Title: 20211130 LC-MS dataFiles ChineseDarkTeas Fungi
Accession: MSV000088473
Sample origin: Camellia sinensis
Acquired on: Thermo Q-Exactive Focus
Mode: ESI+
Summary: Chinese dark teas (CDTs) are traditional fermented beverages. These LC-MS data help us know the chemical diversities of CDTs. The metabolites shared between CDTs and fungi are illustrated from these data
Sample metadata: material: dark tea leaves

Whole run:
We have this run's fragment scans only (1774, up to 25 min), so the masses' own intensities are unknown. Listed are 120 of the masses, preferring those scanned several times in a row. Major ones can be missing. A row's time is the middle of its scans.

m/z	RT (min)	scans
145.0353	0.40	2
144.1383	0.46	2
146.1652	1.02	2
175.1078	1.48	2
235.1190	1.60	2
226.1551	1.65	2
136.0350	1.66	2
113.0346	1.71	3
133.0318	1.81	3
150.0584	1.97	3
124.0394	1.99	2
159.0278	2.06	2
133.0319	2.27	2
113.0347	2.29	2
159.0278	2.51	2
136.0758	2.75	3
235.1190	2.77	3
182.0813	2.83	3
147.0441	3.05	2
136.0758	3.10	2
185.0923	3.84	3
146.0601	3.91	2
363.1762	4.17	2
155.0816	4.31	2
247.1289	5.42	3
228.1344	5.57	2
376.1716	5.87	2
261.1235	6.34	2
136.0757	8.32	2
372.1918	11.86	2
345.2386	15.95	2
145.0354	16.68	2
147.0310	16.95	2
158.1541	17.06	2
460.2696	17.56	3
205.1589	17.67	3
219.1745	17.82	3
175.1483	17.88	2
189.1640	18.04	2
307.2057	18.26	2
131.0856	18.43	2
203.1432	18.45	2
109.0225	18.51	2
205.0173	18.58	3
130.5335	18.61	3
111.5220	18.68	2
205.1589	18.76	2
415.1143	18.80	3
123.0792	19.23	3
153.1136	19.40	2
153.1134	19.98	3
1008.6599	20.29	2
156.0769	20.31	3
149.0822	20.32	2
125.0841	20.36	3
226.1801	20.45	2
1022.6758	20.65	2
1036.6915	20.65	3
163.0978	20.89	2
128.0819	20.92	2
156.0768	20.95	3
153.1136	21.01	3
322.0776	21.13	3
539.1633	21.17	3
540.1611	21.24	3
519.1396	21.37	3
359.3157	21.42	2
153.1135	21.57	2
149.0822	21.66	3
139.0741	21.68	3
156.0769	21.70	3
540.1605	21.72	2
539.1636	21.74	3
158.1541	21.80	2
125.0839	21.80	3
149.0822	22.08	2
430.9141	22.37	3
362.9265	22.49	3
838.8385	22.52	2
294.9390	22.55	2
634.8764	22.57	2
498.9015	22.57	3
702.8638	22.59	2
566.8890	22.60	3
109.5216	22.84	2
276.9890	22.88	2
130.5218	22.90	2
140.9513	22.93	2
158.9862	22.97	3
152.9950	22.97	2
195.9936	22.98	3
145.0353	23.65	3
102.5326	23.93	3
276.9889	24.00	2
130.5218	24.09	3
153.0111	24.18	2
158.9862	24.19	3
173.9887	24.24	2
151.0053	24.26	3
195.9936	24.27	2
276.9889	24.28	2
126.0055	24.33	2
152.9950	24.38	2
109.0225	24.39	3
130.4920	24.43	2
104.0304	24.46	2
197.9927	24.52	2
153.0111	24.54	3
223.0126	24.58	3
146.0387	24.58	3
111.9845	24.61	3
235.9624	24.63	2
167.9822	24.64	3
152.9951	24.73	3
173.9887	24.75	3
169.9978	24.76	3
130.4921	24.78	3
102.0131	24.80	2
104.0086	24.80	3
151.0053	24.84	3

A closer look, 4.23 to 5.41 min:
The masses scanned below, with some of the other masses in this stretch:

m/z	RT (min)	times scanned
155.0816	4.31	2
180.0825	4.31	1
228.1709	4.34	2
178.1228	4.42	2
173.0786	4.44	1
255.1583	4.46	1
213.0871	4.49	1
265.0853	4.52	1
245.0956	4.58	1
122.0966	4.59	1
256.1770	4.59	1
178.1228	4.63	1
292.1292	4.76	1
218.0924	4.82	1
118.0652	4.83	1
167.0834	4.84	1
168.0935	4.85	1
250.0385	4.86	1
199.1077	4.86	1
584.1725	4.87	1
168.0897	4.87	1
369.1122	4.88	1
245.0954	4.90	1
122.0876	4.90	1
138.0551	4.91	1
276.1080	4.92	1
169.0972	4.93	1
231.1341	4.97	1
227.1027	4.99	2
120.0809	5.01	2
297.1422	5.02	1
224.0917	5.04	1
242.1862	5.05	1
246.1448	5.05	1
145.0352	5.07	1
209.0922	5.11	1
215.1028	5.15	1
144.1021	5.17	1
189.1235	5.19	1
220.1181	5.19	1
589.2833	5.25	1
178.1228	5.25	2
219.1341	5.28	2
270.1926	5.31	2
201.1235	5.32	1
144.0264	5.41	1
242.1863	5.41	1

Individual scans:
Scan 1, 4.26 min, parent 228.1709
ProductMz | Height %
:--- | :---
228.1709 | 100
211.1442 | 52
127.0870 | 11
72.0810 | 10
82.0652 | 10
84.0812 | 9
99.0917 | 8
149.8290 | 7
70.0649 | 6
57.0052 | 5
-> Ion C11H22N3O2+, likely [M+H]+ of C11H21N3O2; structure open.
Peak assignments: 70.0649 = C4H8N+ (loss of C7H14N2O2); 72.0810 = C4H10N+ (loss of C7H12N2O2); 82.0652 = C5H8N+ (loss of C6H14N2O2); 84.0812 = C5H10N+ (loss of C6H12N2O2); 99.0917 = C5H11N2+ (loss of C6H11NO2); 127.0870 = C6H11N2O+ (loss of C5H11NO); 211.1442 = C11H19N2O2+ (loss of NH3); 228.1709 = C11H22N3O2+ precursor

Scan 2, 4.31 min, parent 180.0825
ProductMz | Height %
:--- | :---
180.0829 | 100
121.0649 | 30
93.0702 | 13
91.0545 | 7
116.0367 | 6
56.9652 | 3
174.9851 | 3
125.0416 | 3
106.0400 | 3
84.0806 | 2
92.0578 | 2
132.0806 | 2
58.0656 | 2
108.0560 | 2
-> Ion formula probably C7H12N2NaO2+. What was isolated is the M+1 isotope of that ion.

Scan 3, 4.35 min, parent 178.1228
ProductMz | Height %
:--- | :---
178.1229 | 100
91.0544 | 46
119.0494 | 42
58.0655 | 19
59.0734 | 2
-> Ion formula C11H16NO+; adduct and structure open. Likely class: Benzene and substituted derivatives.
Peak assignments: 58.0655 = C3H8N+ (loss of C8H8O); 91.0544 = C7H7+ (loss of C4H9NO); 119.0494 = C8H7O+ (loss of C3H9N); 178.1229 = C11H16NO+ precursor
Chance of each structure for C11H16NO [M]+: (3-formylphenyl)methyl-trimethylazanium, C[N+](C)(C)Cc1cccc(C=O)c1: 0.34; (2-formylphenyl)methyl-trimethylazanium, C[N+](C)(C)Cc1ccccc1C=O: 0.27; trimethyl(phenacyl)azanium, C[N+](C)(C)CC(=O)c1ccccc1: 0.16; (4-formylphenyl)methyl-trimethylazanium, C[N+](C)(C)Cc1ccc(C=O)cc1: 0.04; something else: 0.19

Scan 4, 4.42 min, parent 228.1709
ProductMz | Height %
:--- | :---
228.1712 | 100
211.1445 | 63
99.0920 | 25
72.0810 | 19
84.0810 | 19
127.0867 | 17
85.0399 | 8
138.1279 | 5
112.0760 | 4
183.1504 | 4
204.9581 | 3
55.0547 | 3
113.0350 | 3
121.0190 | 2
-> Ion formula C11H22N3O2+; adduct and structure open. Likely class: Carboxylic acids and derivatives.
Peak assignments: 55.0547 = C4H7+ (loss of C7H15N3O2); 72.0810 = C4H10N+ (loss of C7H12N2O2); 84.0810 = C5H10N+ (loss of C6H12N2O2); 85.0399 = C3H5N2O+ (loss of C8H17NO); 99.0920 = C5H11N2+ (loss of C6H11NO2); 112.0760 = C6H10NO+ (loss of C5H12N2O); 113.0350 = C4H5N2O2+ (loss of C7H17N); 127.0867 = C6H11N2O+ (loss of C5H11NO); 138.1279 = C9H16N+ (loss of C2H6N2O2); 183.1504 = C10H19N2O+ (loss of CH3NO); 211.1445 = C11H19N2O2+ (loss of NH3); 228.1712 = C11H22N3O2+ precursor
Chance of each structure for C11H21N3O2 [M+H]+: 3-(4-aminobutyl)-6-propan-2-ylpiperazine-2,5-dione, CC(C)C1NC(=O)C(CCCCN)NC1=O (in silico): 0.10; something else: 0.90

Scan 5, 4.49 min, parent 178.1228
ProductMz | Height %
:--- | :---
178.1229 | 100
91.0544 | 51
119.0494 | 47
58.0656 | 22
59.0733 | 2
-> Ion formula C11H16NO+; adduct and structure open. Likely class: Benzene and substituted derivatives.
Peak assignments: 58.0656 = C3H8N+ (loss of C8H8O); 91.0544 = C7H7+ (loss of C4H9NO); 119.0494 = C8H7O+ (loss of C3H9N); 178.1229 = C11H16NO+ precursor
Chance of each structure for C11H16NO [M]+: (3-formylphenyl)methyl-trimethylazanium, C[N+](C)(C)Cc1cccc(C=O)c1: 0.34; (2-formylphenyl)methyl-trimethylazanium, C[N+](C)(C)Cc1ccccc1C=O: 0.27; trimethyl(phenacyl)azanium, C[N+](C)(C)CC(=O)c1ccccc1: 0.16; (4-formylphenyl)methyl-trimethylazanium, C[N+](C)(C)Cc1ccc(C=O)cc1: 0.04; something else: 0.19

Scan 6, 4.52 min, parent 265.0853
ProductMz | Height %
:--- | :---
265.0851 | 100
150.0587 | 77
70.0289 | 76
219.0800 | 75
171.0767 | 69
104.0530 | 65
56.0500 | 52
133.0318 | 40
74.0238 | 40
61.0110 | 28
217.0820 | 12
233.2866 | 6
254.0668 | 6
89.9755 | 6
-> [M+H]+ of C9H16N2O5S, probably CSCCC(NC(=O)CC(N)C(=O)O)C(=O)O.
Peak assignments: 56.0500 = C3H6N+; 61.0110 = C2H5S+; 70.0289 = C3H4NO+ (loss of C6H13NO4S); 74.0238 = C2H4NO2+ (loss of C7H13NO3S); 104.0530 = C4H10NS+ (loss of C5H7NO5); 133.0318 = C5H9O2S+ (piece *C(CCSC)C(=O)O); 150.0587 = C5H12NO2S+ (piece *NC(CCSC)C(=O)O); 171.0767 = C7H11N2O3+ (loss of C2H6O2S); 217.0820 = C8H13N2O5+ (loss of CH4S); 219.0800 = C8H15N2O3S+ (loss of CH2O2); 265.0851 = C9H17N2O5S+ precursor
Chance of each structure for C9H16N2O5S [M+H]+: CSCCC(NC(=O)CC(N)C(=O)O)C(=O)O: 0.77; something else: 0.23

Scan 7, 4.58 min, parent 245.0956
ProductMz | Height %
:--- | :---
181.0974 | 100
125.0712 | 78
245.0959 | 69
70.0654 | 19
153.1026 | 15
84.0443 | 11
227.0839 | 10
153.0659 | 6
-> Ion C10H17N2O3S+, likely [M+H]+ of C10H16N2O3S; structure open.
Peak assignments: 70.0654 = C4H8N+ (loss of C6H9NO3S); 84.0443 = C4H6NO+ (loss of C6H11NO2S); 125.0712 = C6H9N2O+ (loss of C4H8O2S); 153.0659 = C7H9N2O2+ (loss of C3H8OS); 153.1026 = C8H13N2O+ (loss of C2H4O2S); 181.0974 = C9H13N2O2+ (loss of CH4OS); 245.0959 = C10H17N2O3S+ precursor
Chance of each structure for C10H16N2O3S [M+H]+: Cyclo(L-Pro-OMet), C[S+]([O-])CCC1NC(=O)C2CCCN2C1=O: 0.49; something else: 0.51

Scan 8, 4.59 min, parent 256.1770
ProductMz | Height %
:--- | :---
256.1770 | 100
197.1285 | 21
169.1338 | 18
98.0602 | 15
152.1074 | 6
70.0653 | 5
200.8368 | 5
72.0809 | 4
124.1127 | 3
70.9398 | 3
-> Ion C11H22N5O2+, likely [M+H]+ of C11H21N5O2; structure open. Likely class: Carboxylic acids and derivatives.
Peak assignments: 70.0653 = C4H8N+ (loss of C7H14N4O2); 72.0809 = C4H10N+ (loss of C7H12N4O2); 98.0602 = C5H8NO+ (loss of C6H14N4O); 124.1127 = C8H14N+ (loss of C3H8N4O2); 152.1074 = C9H14NO+ (loss of C2H8N4O); 169.1338 = C9H17N2O+ (loss of C2H5N3O); 197.1285 = C10H17N2O2+ (loss of CH5N3); 256.1770 = C11H22N5O2+ precursor
Chance of each structure for C11H21N5O2 [M+H]+: CC(C)C1NC(=O)C(CCCNC(=N)N)NC1=O (in silico): 0.20; something else: 0.80

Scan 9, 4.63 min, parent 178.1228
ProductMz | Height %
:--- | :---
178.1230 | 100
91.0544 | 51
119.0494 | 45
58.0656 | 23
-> Ion formula C11H16NO+; adduct and structure open. Likely class: Benzene and substituted derivatives.
Peak assignments: 58.0656 = C3H8N+ (loss of C8H8O); 91.0544 = C7H7+ (loss of C4H9NO); 119.0494 = C8H7O+ (loss of C3H9N); 178.1230 = C11H16NO+ precursor
Chance of each structure for C11H16NO [M]+: (3-formylphenyl)methyl-trimethylazanium, C[N+](C)(C)Cc1cccc(C=O)c1: 0.34; (2-formylphenyl)methyl-trimethylazanium, C[N+](C)(C)Cc1ccccc1C=O: 0.27; trimethyl(phenacyl)azanium, C[N+](C)(C)CC(=O)c1ccccc1: 0.16; (4-formylphenyl)methyl-trimethylazanium, C[N+](C)(C)Cc1ccc(C=O)cc1: 0.04; something else: 0.19

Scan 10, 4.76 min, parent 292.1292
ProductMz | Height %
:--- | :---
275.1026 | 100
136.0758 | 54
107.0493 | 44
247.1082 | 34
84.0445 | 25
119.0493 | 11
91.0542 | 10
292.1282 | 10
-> Ion formula C14H18N3O4+; adduct and structure open. Likely class: Carboxylic acids and derivatives.
Peak assignments: 84.0445 = C4H6NO+; 91.0542 = C7H7+; 107.0493 = C7H7O+ (loss of C7H11N3O3); 119.0493 = C8H7O+ (loss of C6H11N3O3); 136.0758 = C8H10NO+ (loss of C6H8N2O3); 247.1082 = C13H15N2O3+ (loss of CH3NO); 275.1026 = C14H15N2O4+ (loss of NH3); 292.1282 = C14H18N3O4+ precursor
Chance of each structure for C14H17N3O4 [M+H]+: NC(=O)CCC1NC(=O)C(Cc2ccc(O)cc2)NC1=O (in silico): 0.12; something else: 0.88

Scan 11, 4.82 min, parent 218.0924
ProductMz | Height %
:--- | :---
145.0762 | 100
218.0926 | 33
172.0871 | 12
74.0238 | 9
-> Ion C11H12N3O2+, likely [M+H]+ of C11H11N3O2; structure open.
Peak assignments: 74.0238 = C2H4NO2+ (loss of C9H8N2); 145.0762 = C9H9N2+ (loss of C2H3NO2); 172.0871 = C10H10N3+ (loss of CH2O2); 218.0926 = C11H12N3O2+ precursor
Chance of each structure for C11H11N3O2 [M+H]+: O=C(O)C1Cc2c([nH]c3ncccc23)CN1: 0.13; 2-amino-3-quinoxalin-2-ylpropanoic acid, NC(Cc1cnc2ccccc2n1)C(=O)O: 0.04; something else: 0.83

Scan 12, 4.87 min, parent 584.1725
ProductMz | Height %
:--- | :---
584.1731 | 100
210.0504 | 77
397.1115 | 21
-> Candidate ion formulas, none certain: C27H31NNaO12+ 0.09.

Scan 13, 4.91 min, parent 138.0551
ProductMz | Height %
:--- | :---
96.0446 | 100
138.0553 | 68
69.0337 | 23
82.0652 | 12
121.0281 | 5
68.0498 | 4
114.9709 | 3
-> Ion formula C7H8NO2+; adduct and structure open.
Peak assignments: 69.0337 = C4H5O+ (loss of C3H3NO); 82.0652 = C5H8N+ (loss of C2O2); 96.0446 = C5H6NO+ (loss of C2H2O); 121.0281 = C7H5O2+ (loss of NH3); 138.0553 = C7H8NO2+ precursor

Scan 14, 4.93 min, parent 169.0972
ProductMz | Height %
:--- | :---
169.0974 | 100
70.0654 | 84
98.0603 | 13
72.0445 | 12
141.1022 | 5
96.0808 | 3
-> Ion formula C8H13N2O2+; adduct and structure open. Likely class: Carboxylic acids and derivatives.
Peak assignments: 70.0654 = C4H8N+ (loss of C4H5NO2); 72.0445 = C3H6NO+ (loss of C5H7NO); 98.0603 = C5H8NO+ (loss of C3H5NO); 141.1022 = C7H13N2O+ (loss of CO); 169.0974 = C8H13N2O2+ precursor

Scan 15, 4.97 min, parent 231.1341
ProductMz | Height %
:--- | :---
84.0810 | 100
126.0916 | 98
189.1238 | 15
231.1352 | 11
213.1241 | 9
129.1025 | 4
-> [M+H]+ of C10H18N2O4, probably N,N'-Diacetyl-lysine, CC(=O)NCCCCC(NC(C)=O)C(=O)O. Likely class: Carboxylic acids and derivatives.
Peak assignments: 84.0810 = C5H10N+ (loss of C5H9NO4); 126.0916 = C7H12NO+ (loss of C3H7NO3); 189.1238 = C8H17N2O3+ (loss of C2H2O); 213.1241 = C10H17N2O3+ (loss of H2O); 231.1352 = C10H19N2O4+ precursor
Chance of each structure for C10H18N2O4 [M+H]+: N,N'-Diacetyl-lysine, CC(=O)NCCCCC(NC(C)=O)C(=O)O: 0.78; something else: 0.22

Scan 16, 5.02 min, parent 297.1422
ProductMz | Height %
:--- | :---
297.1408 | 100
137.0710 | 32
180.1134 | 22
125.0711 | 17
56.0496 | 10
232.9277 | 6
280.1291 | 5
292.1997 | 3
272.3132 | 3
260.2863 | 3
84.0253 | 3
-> Low-mass fragments fit 125.0711 C6H9N2O+, 56.0496 C3H6N+.

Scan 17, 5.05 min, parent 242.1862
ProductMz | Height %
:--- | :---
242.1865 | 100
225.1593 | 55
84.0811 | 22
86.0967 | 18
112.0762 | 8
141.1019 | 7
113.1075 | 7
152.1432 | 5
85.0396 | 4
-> Ion C12H24N3O2+, likely [M+H]+ of C12H23N3O2; structure open.
Peak assignments: 84.0811 = C5H10N+ (loss of C7H14N2O2); 85.0396 = C3H5N2O+ (loss of C9H19NO); 86.0967 = C5H12N+ (loss of C7H12N2O2); 112.0762 = C6H10NO+ (loss of C6H14N2O); 113.1075 = C6H13N2+ (loss of C6H11NO2); 141.1019 = C7H13N2O+ (loss of C5H11NO); 152.1432 = C10H18N+ (loss of C2H6N2O2); 225.1593 = C12H21N2O2+ (loss of NH3); 242.1865 = C12H24N3O2+ precursor
Chance of each structure for C12H23N3O2 [M+H]+: 3-(4-aminobutyl)-6-(2-methylpropyl)piperazine-2,5-dione, CC(C)CC1NC(=O)C(CCCCN)NC1=O: 0.34; 3-(4-aminobutyl)-6-[(2S)-butan-2-yl]piperazine-2,5-dione, CCC(C)C1NC(=O)C(CCCCN)NC1=O (in silico): 0.12; something else: 0.54

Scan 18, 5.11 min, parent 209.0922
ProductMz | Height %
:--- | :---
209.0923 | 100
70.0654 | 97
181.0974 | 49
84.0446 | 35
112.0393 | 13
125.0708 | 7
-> Ion formula C10H13N2O3+; adduct and structure open. Likely class: Carboxylic acids and derivatives.
Peak assignments: 70.0654 = C4H8N+ (loss of C6H5NO3); 84.0446 = C4H6NO+ (loss of C6H7NO2); 112.0393 = C5H6NO2+ (loss of C5H7NO); 125.0708 = C6H9N2O+ (loss of C4H4O2); 181.0974 = C9H13N2O2+ (loss of CO); 209.0923 = C10H13N2O3+ precursor

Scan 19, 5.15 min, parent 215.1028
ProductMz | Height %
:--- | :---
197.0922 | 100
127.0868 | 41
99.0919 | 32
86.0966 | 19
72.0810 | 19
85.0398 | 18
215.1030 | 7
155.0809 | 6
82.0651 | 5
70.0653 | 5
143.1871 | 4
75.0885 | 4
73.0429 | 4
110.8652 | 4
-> Ion C9H15N2O4+, likely [M+H]+ of C9H14N2O4; structure open. Likely class: Carboxylic acids and derivatives.
Peak assignments: 70.0653 = C4H8N+ (loss of C5H7NO4); 72.0810 = C4H10N+ (loss of C5H5NO4); 82.0651 = C5H8N+ (loss of C4H7NO4); 85.0398 = C3H5N2O+ (loss of C6H10O3); 86.0966 = C5H12N+ (loss of C4H3NO4); 99.0919 = C5H11N2+ (loss of C4H4O4); 127.0868 = C6H11N2O+ (loss of C3H4O3); 155.0809 = C7H11N2O2+ (loss of C2H4O2); 197.0922 = C9H13N2O3+ (loss of H2O); 215.1030 = C9H15N2O4+ precursor
Chance of each structure for C9H14N2O4 [M+H]+: Cairomycin A, CC(C)C1NC(=O)C(CC(=O)O)NC1=O: 0.10; something else: 0.90

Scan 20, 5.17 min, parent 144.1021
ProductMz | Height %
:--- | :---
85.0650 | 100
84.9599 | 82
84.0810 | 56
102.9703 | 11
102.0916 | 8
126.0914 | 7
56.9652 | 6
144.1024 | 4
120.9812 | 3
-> Ion formula C7H14NO2+; adduct and structure open.
Peak assignments: 84.0810 = C5H10N+ (loss of C2H4O2); 85.0650 = C5H9O+ (loss of C2H5NO); 102.0916 = C5H12NO+ (loss of C2H2O); 126.0914 = C7H12NO+ (loss of H2O); 144.1024 = C7H14NO2+ precursor

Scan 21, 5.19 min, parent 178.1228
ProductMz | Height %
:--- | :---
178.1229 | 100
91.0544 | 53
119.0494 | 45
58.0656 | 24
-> Ion formula C11H16NO+; adduct and structure open. Likely class: Benzene and substituted derivatives.
Peak assignments: 58.0656 = C3H8N+ (loss of C8H8O); 91.0544 = C7H7+ (loss of C4H9NO); 119.0494 = C8H7O+ (loss of C3H9N); 178.1229 = C11H16NO+ precursor
Chance of each structure for C11H16NO [M]+: (3-formylphenyl)methyl-trimethylazanium, C[N+](C)(C)Cc1cccc(C=O)c1: 0.34; (2-formylphenyl)methyl-trimethylazanium, C[N+](C)(C)Cc1ccccc1C=O: 0.27; trimethyl(phenacyl)azanium, C[N+](C)(C)CC(=O)c1ccccc1: 0.16; (4-formylphenyl)methyl-trimethylazanium, C[N+](C)(C)Cc1ccc(C=O)cc1: 0.04; something else: 0.19

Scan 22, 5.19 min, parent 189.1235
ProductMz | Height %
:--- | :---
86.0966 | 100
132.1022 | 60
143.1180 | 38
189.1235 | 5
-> Ion C8H17N2O3+, likely [M+H]+ of C8H16N2O3; structure open.
Peak assignments: 86.0966 = C5H12N+ (loss of C3H5NO3); 132.1022 = C6H14NO2+ (loss of C2H3NO); 143.1180 = C7H15N2O+ (loss of CH2O2); 189.1235 = C8H17N2O3+ precursor
Chance of each structure for C8H16N2O3 [M+H]+: Gly-Ile, CCC(C)C(NC(=O)CN)C(=O)O: 0.16; Gly-Leu, CC(C)CC(NC(=O)CN)C(=O)O: 0.12; something else: 0.72

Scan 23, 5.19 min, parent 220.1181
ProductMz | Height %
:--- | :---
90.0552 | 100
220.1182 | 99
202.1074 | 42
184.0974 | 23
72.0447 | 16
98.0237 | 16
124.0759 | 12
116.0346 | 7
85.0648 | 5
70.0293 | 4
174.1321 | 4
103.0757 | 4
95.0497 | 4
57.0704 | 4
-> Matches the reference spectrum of pantothenic acid. Formula C9H17NO5, ion [M+H]+, structure C(O)C(C)(C)C(O)C(=O)NCCC(=O)O.
Peak assignments: 72.0447 = C3H6NO+ (loss of C6H12O4); 90.0552 = C3H8NO2+ (loss of C6H10O3); 98.0237 = C4H4NO2+; 103.0757 = C5H11O2+ (piece *C(O)C(C)(C)CO); 116.0346 = C4H6NO3+ (piece *C(=O)NCCC(=O)O); 124.0759 = C7H10NO+; 184.0974 = C9H14NO3+ (loss of 2 H2O); 202.1074 = C9H16NO4+ (loss of H2O); 220.1182 = C9H18NO5+ precursor

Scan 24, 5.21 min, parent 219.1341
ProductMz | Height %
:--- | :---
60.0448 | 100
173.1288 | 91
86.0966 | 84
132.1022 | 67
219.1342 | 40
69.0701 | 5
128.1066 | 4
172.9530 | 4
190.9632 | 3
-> Putatively Serylleucine (C9H18N2O4, [M+H]+): CC(C)CC(NC(=O)C(N)CO)C(=O)O Stereochemistry is not determined.
Peak assignments: 60.0448 = C2H6NO+ (loss of C7H13NO3); 86.0966 = C5H12N+ (loss of C4H7NO4); 128.1066 = C7H14NO+ (loss of C2H5NO3); 132.1022 = C6H14NO2+ (loss of C3H5NO2); 173.1288 = C8H17N2O2+ (loss of CH2O2); 219.1342 = C9H19N2O4+ precursor

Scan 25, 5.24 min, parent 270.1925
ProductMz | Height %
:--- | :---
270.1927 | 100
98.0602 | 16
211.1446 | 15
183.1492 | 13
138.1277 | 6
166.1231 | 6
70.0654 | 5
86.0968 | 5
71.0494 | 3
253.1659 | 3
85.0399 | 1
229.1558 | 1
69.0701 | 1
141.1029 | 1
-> Ion C12H24N5O2+, likely [M+H]+ of C12H23N5O2; structure open. Likely class: Carboxylic acids and derivatives.
Peak assignments: 69.0701 = C5H9+; 70.0654 = C4H8N+; 71.0494 = C4H7O+ (loss of C8H17N5O); 85.0399 = C3H5N2O+ (loss of C9H19N3O); 86.0968 = C5H12N+ (loss of C7H12N4O2); 98.0602 = C5H8NO+ (loss of C7H16N4O); 138.1277 = C9H16N+ (loss of C3H8N4O2); 141.1029 = C7H13N2O+ (loss of C5H11N3O); 166.1231 = C10H16NO+ (loss of C2H8N4O); 183.1492 = C10H19N2O+ (loss of C2H5N3O); 211.1446 = C11H19N2O2+ (loss of CH5N3); 253.1659 = C12H21N4O2+ (loss of NH3); 270.1927 = C12H24N5O2+ precursor
Chance of each structure for C12H23N5O2 [M+H]+: cyclo(L-Leu-Arg), CC(C)CC1NC(=O)C(CCCNC(=N)N)NC1=O: 0.44; CCC(C)C1NC(=O)C(CCCNC(=N)N)NC1=O (in silico): 0.07; something else: 0.49

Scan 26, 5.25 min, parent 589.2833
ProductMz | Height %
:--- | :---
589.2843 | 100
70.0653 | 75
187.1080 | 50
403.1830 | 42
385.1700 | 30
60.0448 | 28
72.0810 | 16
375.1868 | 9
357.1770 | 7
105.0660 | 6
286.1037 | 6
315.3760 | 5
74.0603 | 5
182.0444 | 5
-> Ion formula probably C24H41N6O11+. This spectrum alone may not be enough to confirm it.
Peak assignments: 60.0448 = C2H6NO+; 70.0653 = C4H8N+; 72.0810 = C4H10N+; 74.0603 = C3H8NO+; 105.0660 = C3H9N2O2+; 182.0444 = C8H8NO4+; 187.1080 = C8H15N2O3+; 286.1037 = C11H16N3O6+; 375.1868 = C14H31O11+; 403.1830 = C16H27N4O8+ (loss of C8H14N2O3); 589.2843 = C24H41N6O11+ precursor

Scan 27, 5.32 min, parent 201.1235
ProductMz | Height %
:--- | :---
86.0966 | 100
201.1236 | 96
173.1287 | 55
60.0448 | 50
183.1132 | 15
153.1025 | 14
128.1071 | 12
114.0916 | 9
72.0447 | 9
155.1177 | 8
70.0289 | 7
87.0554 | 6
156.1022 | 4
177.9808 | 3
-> Elutes with scan 24, and together they fit one molecule, C9H18N2O4, as [M+H]+ there and [M+H-H2O]+ here. That would make the ion C9H17N2O3+.
Peak assignments: 60.0448 = C2H6NO+ (loss of C7H11NO2); 70.0289 = C3H4NO+ (loss of C6H13NO2); 86.0966 = C5H12N+ (loss of C4H5NO3); 87.0554 = C3H7N2O+ (loss of C6H10O2); 114.0916 = C6H12NO+ (loss of C3H5NO2); 128.1071 = C7H14NO+ (loss of C2H3NO2); 155.1177 = C8H15N2O+ (loss of CH2O2); 173.1287 = C8H17N2O2+ (loss of CO); 183.1132 = C9H15N2O2+ (loss of H2O); 201.1236 = C9H17N2O3+ precursor

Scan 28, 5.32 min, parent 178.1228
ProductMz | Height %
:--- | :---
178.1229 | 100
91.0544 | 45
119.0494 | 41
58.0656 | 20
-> Ion formula C11H16NO+; adduct and structure open. Likely class: Benzene and substituted derivatives.
Peak assignments: 58.0656 = C3H8N+ (loss of C8H8O); 91.0544 = C7H7+ (loss of C4H9NO); 119.0494 = C8H7O+ (loss of C3H9N); 178.1229 = C11H16NO+ precursor
Chance of each structure for C11H16NO [M]+: (3-formylphenyl)methyl-trimethylazanium, C[N+](C)(C)Cc1cccc(C=O)c1: 0.34; (2-formylphenyl)methyl-trimethylazanium, C[N+](C)(C)Cc1ccccc1C=O: 0.27; trimethyl(phenacyl)azanium, C[N+](C)(C)CC(=O)c1ccccc1: 0.16; (4-formylphenyl)methyl-trimethylazanium, C[N+](C)(C)Cc1ccc(C=O)cc1: 0.04; something else: 0.19

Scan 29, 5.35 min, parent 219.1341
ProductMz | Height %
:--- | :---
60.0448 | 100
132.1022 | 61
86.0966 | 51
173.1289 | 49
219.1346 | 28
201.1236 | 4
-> [M+H]+, C9H18N2O4, CC(C)CC(NC(=O)C(N)CO)C(=O)O, Serylleucine [level 2] Stereochemistry is not determined.
Peak assignments: 60.0448 = C2H6NO+ (loss of C7H13NO3); 86.0966 = C5H12N+ (loss of C4H7NO4); 132.1022 = C6H14NO2+ (loss of C3H5NO2); 173.1289 = C8H17N2O2+ (loss of CH2O2); 201.1236 = C9H17N2O3+ (loss of H2O); 219.1346 = C9H19N2O4+ precursor

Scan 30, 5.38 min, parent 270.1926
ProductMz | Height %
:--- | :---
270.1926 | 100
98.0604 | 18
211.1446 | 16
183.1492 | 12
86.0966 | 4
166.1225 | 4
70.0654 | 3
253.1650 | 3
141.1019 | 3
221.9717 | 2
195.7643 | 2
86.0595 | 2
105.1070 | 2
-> Ion C12H24N5O2+, likely [M+H]+ of C12H23N5O2; structure open. Likely class: Carboxylic acids and derivatives.
Peak assignments: 70.0654 = C4H8N+; 86.0595 = C4H8NO+ (loss of C8H16N4O); 86.0966 = C5H12N+ (loss of C7H12N4O2); 98.0604 = C5H8NO+ (loss of C7H16N4O); 141.1019 = C7H13N2O+ (loss of C5H11N3O); 166.1225 = C10H16NO+ (loss of C2H8N4O); 183.1492 = C10H19N2O+ (loss of C2H5N3O); 211.1446 = C11H19N2O2+ (loss of CH5N3); 270.1926 = C12H24N5O2+ precursor
Chance of each structure for C12H23N5O2 [M+H]+: cyclo(L-Leu-Arg), CC(C)CC1NC(=O)C(CCCNC(=N)N)NC1=O: 0.44; CCC(C)C1NC(=O)C(CCCNC(=N)N)NC1=O (in silico): 0.07; something else: 0.49

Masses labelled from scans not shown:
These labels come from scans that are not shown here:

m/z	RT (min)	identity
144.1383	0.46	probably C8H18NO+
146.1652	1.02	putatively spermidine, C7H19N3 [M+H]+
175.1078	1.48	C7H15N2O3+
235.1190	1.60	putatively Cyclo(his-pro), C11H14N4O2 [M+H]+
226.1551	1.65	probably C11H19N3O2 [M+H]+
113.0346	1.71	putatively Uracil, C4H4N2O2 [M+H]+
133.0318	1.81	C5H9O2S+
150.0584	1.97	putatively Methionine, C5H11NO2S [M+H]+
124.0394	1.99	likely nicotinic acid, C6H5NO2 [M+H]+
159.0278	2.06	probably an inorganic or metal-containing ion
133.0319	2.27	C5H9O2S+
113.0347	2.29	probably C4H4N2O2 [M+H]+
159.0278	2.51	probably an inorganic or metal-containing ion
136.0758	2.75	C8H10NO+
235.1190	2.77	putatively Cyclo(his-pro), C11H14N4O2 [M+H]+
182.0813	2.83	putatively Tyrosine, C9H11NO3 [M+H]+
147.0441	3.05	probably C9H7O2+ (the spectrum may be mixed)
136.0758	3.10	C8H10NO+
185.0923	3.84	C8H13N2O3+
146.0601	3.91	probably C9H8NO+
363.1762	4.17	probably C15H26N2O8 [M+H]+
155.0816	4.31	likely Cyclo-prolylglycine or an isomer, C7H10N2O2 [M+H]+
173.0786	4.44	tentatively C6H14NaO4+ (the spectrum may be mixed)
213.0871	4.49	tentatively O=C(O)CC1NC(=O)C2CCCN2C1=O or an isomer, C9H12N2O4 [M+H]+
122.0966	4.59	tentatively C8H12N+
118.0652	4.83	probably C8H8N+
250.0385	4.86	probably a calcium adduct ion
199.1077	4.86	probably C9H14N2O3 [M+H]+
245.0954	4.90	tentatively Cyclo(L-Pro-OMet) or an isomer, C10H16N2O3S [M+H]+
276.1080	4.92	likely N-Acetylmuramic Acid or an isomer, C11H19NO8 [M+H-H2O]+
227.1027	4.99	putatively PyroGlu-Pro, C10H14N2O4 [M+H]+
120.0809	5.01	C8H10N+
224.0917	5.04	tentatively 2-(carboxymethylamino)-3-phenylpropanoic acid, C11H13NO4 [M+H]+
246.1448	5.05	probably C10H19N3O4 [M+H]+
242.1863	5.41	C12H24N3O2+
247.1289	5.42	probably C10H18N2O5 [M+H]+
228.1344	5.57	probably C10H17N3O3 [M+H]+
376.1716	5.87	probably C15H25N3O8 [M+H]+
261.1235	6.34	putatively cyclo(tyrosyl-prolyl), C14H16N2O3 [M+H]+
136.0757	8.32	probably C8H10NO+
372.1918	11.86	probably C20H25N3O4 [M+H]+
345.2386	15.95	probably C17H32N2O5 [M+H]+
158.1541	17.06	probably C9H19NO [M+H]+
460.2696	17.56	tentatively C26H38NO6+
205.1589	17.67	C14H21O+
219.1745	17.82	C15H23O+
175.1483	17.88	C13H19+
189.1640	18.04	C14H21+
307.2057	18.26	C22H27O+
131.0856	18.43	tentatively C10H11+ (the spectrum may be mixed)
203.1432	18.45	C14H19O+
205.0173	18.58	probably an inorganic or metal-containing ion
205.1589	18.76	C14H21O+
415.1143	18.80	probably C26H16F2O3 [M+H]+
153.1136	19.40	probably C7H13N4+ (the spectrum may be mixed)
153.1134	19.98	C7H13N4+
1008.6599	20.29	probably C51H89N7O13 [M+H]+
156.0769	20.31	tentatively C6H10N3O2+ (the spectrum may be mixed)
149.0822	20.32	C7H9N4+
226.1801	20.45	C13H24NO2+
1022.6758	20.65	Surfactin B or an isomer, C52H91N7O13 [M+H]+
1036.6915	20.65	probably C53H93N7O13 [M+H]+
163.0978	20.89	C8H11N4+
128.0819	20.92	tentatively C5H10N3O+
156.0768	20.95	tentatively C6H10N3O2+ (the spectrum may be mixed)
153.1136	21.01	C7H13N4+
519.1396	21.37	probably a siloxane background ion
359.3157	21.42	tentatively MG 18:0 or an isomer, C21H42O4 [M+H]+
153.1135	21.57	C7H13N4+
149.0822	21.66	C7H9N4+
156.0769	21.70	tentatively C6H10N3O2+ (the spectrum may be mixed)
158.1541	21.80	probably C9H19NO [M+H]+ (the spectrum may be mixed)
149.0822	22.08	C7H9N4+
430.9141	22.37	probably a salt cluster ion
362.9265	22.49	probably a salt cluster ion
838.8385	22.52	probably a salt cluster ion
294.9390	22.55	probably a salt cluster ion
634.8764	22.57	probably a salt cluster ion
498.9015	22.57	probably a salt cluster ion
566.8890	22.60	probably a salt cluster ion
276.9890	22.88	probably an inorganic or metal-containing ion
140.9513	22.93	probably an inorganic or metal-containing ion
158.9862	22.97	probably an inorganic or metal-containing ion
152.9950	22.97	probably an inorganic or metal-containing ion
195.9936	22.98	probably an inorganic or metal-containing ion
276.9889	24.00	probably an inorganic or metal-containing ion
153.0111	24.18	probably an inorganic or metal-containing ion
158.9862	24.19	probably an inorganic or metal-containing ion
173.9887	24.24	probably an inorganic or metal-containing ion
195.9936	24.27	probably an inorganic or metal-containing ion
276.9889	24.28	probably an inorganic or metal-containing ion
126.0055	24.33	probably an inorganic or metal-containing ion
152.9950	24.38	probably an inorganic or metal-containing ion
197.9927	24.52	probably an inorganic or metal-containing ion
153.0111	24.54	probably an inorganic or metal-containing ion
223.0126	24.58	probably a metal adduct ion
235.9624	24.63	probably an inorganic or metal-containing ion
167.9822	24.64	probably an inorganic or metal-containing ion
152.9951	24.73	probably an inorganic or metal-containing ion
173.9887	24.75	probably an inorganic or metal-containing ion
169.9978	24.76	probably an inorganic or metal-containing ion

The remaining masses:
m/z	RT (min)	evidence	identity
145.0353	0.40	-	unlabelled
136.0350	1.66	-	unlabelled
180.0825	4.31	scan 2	perhaps an isotope peak of C7H12N2NaO2+
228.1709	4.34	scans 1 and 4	probably C11H21N3O2 [M+H]+
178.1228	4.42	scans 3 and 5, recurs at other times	C11H16NO+ (perhaps background, or a peak's tail)
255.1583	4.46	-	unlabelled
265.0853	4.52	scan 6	likely CSCCC(NC(=O)CC(N)C(=O)O)C(=O)O, C9H16N2O5S [M+H]+
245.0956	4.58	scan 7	probably C10H16N2O3S [M+H]+
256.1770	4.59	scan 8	probably C11H21N5O2 [M+H]+
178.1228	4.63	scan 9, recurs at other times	C11H16NO+ (perhaps background, or a peak's tail)
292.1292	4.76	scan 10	C14H18N3O4+
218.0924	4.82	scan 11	probably C11H11N3O2 [M+H]+
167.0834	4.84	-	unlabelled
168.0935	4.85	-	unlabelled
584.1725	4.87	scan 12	unlabelled
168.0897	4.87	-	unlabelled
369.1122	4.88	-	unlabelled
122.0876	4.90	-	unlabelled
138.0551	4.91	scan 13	C7H8NO2+
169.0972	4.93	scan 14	C8H13N2O2+
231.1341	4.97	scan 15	likely N,N'-Diacetyl-lysine, C10H18N2O4 [M+H]+
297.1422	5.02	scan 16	unlabelled
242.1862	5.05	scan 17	probably C12H23N3O2 [M+H]+
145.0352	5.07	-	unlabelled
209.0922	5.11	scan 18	C10H13N2O3+
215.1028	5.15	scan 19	probably C9H14N2O4 [M+H]+
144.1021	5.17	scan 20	C7H14NO2+
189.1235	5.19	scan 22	probably C8H16N2O3 [M+H]+
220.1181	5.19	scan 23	putatively pantothenic acid, C9H17NO5 [M+H]+
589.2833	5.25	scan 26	tentatively C24H41N6O11+
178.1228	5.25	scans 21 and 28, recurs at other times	C11H16NO+ (perhaps background, or a peak's tail)
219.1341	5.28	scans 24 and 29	putatively Serylleucine or an isomer, C9H18N2O4 [M+H]+
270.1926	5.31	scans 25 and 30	probably C12H23N5O2 [M+H]+
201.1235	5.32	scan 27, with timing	probably [M+H-H2O]+ of the molecule that gives 219.1341 (putatively Serylleucine or an isomer)
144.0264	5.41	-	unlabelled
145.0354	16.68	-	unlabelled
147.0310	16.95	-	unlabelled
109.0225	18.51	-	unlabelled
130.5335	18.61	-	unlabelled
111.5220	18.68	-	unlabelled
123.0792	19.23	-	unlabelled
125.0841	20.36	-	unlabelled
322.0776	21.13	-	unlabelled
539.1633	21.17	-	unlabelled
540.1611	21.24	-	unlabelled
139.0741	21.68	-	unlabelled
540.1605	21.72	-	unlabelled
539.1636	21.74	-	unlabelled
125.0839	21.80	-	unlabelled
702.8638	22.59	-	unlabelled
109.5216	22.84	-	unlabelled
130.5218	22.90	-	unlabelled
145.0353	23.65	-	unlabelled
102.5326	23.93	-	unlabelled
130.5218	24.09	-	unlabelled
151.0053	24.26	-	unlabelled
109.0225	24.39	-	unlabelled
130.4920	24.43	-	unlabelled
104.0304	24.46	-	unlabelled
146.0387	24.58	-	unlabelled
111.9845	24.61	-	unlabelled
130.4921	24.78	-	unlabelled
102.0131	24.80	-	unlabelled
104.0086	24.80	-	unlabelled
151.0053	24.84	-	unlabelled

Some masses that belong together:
- At 5.28 min, 2 masses probably come from one molecule, putatively Serylleucine or an isomer (C9H18N2O4): 219.1341 [M+H]+ and 201.1235 [M+H-H2O]+.